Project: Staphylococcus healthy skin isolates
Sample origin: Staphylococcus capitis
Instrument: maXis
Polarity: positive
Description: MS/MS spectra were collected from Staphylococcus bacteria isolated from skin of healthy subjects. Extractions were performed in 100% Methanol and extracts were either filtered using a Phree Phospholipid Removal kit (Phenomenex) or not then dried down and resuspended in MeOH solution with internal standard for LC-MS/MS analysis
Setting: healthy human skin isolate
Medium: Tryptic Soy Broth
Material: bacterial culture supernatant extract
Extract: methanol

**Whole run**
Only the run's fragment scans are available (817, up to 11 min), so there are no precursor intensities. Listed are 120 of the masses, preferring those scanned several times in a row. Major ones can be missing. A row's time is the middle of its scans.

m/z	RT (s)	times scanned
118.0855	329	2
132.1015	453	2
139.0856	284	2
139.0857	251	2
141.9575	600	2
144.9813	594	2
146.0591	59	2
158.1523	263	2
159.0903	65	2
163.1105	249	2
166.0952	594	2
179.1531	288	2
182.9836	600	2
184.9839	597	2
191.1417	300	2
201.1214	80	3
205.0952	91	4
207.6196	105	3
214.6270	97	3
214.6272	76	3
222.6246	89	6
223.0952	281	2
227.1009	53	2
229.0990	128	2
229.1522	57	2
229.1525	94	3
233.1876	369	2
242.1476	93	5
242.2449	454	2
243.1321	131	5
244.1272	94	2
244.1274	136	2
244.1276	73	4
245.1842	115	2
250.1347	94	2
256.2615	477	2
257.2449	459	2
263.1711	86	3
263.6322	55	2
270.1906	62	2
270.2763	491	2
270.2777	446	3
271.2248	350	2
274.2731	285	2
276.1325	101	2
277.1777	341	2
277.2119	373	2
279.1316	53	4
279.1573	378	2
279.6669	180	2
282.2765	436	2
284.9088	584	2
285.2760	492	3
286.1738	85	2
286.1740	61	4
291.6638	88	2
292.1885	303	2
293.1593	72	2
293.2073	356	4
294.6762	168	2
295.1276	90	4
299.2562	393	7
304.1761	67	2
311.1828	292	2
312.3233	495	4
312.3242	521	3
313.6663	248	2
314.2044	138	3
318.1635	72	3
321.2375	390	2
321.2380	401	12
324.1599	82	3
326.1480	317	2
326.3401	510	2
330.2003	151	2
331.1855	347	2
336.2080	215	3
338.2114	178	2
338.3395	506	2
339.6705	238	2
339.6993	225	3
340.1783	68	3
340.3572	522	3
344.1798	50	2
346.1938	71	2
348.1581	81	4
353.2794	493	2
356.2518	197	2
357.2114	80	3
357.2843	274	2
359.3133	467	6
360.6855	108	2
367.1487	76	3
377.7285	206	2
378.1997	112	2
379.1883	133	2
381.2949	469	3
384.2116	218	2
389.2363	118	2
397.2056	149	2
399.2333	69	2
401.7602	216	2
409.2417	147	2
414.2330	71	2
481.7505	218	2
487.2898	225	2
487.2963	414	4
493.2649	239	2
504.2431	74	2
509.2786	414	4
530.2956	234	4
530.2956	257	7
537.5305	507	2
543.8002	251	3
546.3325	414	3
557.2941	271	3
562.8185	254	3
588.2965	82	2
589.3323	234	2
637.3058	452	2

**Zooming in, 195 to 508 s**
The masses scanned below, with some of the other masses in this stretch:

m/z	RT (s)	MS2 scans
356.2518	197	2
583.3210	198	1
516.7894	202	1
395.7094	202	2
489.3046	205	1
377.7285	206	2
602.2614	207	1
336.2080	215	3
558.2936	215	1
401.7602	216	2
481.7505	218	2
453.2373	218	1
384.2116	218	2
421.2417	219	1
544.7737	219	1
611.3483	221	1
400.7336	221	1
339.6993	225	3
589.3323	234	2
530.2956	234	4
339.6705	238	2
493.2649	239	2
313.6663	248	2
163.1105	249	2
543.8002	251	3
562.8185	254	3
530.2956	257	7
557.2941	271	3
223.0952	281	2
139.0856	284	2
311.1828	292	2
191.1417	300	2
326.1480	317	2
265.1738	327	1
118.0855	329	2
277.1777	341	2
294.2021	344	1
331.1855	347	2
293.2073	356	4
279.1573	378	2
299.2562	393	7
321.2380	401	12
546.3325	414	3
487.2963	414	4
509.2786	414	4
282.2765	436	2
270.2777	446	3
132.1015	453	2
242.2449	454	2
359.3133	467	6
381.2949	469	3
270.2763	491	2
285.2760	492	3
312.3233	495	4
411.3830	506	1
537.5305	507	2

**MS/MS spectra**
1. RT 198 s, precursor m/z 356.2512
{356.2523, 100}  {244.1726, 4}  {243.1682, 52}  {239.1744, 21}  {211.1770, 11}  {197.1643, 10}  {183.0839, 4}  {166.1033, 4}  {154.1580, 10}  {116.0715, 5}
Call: Tentative composition C18H34N3O4+. Estimated probability 0.86. Class: Carboxylic acids and derivatives. This scan alone may not settle the call.

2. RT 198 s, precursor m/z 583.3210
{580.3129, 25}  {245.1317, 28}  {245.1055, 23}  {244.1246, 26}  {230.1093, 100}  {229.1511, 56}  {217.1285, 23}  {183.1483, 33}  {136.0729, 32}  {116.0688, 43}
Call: Low-mass fragments fit 116.0688 C5H10NO2+. No formula scored well. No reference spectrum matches.

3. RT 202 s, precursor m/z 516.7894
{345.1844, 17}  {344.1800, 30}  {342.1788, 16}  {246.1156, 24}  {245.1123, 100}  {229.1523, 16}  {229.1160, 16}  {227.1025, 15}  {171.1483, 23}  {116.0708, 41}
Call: Low-mass fragments fit 116.0708 C5H10NO2+. No formula scored well. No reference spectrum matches.

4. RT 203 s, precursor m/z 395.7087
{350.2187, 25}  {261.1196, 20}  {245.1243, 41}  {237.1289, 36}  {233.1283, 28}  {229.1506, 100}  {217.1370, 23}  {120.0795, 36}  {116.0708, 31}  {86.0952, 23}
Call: Low-mass fragments fit 116.0708 C5H10NO2+, 86.0952 C5H12N+. Commonly read as 86.0952 (leucine or isoleucine immonium), though other structures fit. No formula scored well. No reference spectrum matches.

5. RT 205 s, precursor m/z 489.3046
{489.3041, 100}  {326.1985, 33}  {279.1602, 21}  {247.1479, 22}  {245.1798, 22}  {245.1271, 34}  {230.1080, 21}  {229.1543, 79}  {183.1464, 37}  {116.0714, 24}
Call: Tentative composition C26H41N4O5+. This scan alone may not settle the call. Estimated probability 0.89.

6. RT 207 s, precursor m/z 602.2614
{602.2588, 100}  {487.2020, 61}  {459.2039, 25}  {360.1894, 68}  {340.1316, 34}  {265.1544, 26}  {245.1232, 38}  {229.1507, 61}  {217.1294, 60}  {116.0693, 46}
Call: Ion C29H40N5O7S+, likely [M+H]+ of C29H39N5O7S; structure open. Estimated probability 0.87. Class: Polypeptides. This scan alone may not settle the call.
Candidates for C29H39N5O7S [M+H]+, with the chance of each: CSCCC(NC(=O)C1CCC(=O)N1)C(=O)N1CCCC1C(=O)NC(Cc1ccccc1)C(=O)N1CCCC1C(=O)O (in silico): 12%; something else: 88%

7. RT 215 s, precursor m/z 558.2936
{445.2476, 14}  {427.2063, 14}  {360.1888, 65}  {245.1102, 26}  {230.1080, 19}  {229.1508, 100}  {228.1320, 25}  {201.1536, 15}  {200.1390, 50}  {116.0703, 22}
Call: Tentative composition C28H40N5O7+. This scan alone may not settle the call. Estimated probability 0.71.

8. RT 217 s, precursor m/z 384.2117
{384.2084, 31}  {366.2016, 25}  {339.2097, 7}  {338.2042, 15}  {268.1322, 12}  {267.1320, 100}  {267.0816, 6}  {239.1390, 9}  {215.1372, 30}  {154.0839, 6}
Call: Ion C18H30N3O6+, likely [M+H]+ of C18H29N3O6; structure open. Estimated probability 0.92.

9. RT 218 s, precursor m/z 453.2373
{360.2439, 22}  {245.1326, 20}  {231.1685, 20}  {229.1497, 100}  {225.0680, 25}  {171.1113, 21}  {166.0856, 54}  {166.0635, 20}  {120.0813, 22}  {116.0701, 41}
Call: Low-mass fragments fit 116.0701 C5H10NO2+. No formula scored well. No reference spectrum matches.

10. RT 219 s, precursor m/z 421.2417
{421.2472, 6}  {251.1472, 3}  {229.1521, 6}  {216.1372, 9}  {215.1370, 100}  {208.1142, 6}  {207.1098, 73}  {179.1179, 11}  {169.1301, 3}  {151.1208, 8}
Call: Assigned ions: 229.1521 C11H21N2O3+, 216.1372 C14H18NO+, 215.1370 C10H19N2O3+, 179.1179 C10H15N2O+. Ion C21H33N4O5+, likely [M+H]+ of C21H32N4O5; structure open. Estimated probability 0.82. Class: Carboxylic acids and derivatives.

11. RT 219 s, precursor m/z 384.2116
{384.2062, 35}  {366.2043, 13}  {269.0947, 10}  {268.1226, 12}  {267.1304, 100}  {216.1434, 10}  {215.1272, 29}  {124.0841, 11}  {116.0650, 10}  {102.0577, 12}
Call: Mass differences fit H2O to 366.2043. Ion C18H30N3O6+, likely [M+H]+ of C18H29N3O6; structure open. This scan alone may not settle the call. Estimated probability 0.89.

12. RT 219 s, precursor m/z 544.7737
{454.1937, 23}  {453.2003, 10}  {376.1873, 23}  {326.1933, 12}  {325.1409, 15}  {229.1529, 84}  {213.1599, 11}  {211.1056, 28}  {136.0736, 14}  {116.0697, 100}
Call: Low-mass fragments fit 116.0697 C5H10NO2+. No formula scored well. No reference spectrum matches.

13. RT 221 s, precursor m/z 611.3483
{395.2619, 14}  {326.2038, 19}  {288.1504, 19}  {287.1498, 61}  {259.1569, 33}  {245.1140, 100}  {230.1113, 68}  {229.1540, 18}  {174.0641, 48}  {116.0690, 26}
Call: Low-mass fragments fit 116.0690 C5H10NO2+. No formula scored well. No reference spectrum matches.

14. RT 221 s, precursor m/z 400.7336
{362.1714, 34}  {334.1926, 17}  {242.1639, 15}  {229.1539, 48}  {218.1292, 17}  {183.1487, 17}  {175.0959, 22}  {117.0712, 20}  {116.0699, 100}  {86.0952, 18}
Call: Low-mass fragments fit 116.0699 C5H10NO2+, 86.0952 C5H12N+. Commonly read as 86.0952 (leucine or isoleucine immonium), though other structures fit. No formula scored well. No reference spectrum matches.

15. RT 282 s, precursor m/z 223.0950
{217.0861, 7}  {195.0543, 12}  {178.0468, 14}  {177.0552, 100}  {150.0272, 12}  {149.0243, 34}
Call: [M+H]+ of C12H14O4: Diethyl phthalate, CCOC(=O)c1ccccc1C(=O)OCC. Estimated probability 0.92.
Candidates for C12H14O4 [M+H]+, with the chance of each: Diethyl phthalate, CCOC(=O)c1ccccc1C(=O)OCC: 92%; something else: 8%

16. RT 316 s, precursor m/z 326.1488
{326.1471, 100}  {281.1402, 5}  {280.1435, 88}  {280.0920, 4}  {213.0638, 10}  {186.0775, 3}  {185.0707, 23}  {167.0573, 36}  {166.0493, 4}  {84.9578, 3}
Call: Ion C18H20N3O3+, likely [M+H]+ of C18H19N3O3; structure open. Estimated probability 0.96.
Candidates for C18H19N3O3 [M+H]+, with the chance of each: CCC(C)C(NC(=O)c1cc2c(cn1)[nH]c1ccccc12)C(=O)O: 12%; CCC(C)C(NC(=O)c1nccc2c1[nH]c1ccccc12)C(=O)O (in silico): 9%; CC(C)CC(NC(=O)c1cc2c(cn1)[nH]c1ccccc12)C(=O)O: 5%; something else: 74%

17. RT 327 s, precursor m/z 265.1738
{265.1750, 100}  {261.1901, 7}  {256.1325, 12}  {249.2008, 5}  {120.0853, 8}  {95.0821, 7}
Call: Tentative composition C14H26NaO3+. This ion alone may not settle the call.

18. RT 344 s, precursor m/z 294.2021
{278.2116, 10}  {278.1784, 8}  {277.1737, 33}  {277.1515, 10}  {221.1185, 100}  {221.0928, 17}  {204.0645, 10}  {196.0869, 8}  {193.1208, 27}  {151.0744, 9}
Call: Mass differences fit NH3 to 277.1737. The ion is C17H28NO3+. This scan alone may not settle the call. Estimated probability 0.95.

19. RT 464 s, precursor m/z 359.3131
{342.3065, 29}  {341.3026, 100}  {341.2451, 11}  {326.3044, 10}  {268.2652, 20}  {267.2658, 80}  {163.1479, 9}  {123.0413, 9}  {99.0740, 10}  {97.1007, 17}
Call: Ion C21H43O4+, likely [M+H]+ of C21H42O4; structure open. Estimated probability 0.93.

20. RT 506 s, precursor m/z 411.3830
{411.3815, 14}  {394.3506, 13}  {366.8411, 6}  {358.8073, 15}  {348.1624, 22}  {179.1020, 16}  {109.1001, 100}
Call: Ranked ion formulas (unconfirmed): C26H51O3+, score 0.23. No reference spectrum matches.

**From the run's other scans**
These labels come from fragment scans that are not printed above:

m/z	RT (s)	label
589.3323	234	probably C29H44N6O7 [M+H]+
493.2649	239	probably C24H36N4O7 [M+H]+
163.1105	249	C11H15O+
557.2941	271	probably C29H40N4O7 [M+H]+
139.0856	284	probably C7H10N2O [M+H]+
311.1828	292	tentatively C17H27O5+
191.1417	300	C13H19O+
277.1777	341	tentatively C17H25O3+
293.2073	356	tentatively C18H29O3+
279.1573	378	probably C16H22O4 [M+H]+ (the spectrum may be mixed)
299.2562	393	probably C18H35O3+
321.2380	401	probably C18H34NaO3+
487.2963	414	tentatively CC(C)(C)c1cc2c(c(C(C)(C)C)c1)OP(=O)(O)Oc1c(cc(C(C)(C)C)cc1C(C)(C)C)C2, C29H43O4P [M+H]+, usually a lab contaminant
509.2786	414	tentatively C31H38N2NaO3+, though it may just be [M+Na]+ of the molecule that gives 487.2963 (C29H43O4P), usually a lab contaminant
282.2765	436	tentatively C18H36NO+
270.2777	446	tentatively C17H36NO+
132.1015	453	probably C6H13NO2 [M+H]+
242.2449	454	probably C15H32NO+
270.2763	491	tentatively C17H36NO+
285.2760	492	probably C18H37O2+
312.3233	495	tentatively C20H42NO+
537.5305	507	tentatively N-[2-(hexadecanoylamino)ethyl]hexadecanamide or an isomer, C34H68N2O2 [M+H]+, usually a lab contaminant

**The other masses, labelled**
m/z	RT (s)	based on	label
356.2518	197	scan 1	tentatively C18H34N3O4+
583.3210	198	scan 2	unassigned
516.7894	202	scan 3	unassigned
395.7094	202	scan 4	unassigned
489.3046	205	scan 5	tentatively C26H41N4O5+
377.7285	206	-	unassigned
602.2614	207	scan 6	probably C29H39N5O7S [M+H]+
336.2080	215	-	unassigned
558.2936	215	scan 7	tentatively C28H40N5O7+
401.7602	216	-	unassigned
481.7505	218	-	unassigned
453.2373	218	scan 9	unassigned
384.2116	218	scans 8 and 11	probably C18H29N3O6 [M+H]+
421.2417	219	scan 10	probably C21H32N4O5 [M+H]+
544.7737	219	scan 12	unassigned
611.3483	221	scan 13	unassigned
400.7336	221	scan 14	unassigned
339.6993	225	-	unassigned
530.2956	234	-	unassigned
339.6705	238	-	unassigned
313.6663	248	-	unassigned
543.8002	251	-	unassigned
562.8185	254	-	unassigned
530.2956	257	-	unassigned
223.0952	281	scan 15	Diethyl phthalate, C12H14O4 [M+H]+, usually a lab contaminant
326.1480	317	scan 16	probably C18H19N3O3 [M+H]+
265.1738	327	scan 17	tentatively C14H26NaO3+
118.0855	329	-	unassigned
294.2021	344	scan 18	probably C17H28NO3+
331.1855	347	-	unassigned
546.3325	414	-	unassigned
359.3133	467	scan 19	probably C21H42O4 [M+H]+
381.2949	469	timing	probably [M+Na]+ of the molecule that gives 359.3133 (C21H42O4)
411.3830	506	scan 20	unassigned

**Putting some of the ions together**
- At 467 s, 2 masses probably come from one molecule, C21H42O4: 359.3133 [M+H]+ and 381.2949 [M+Na]+.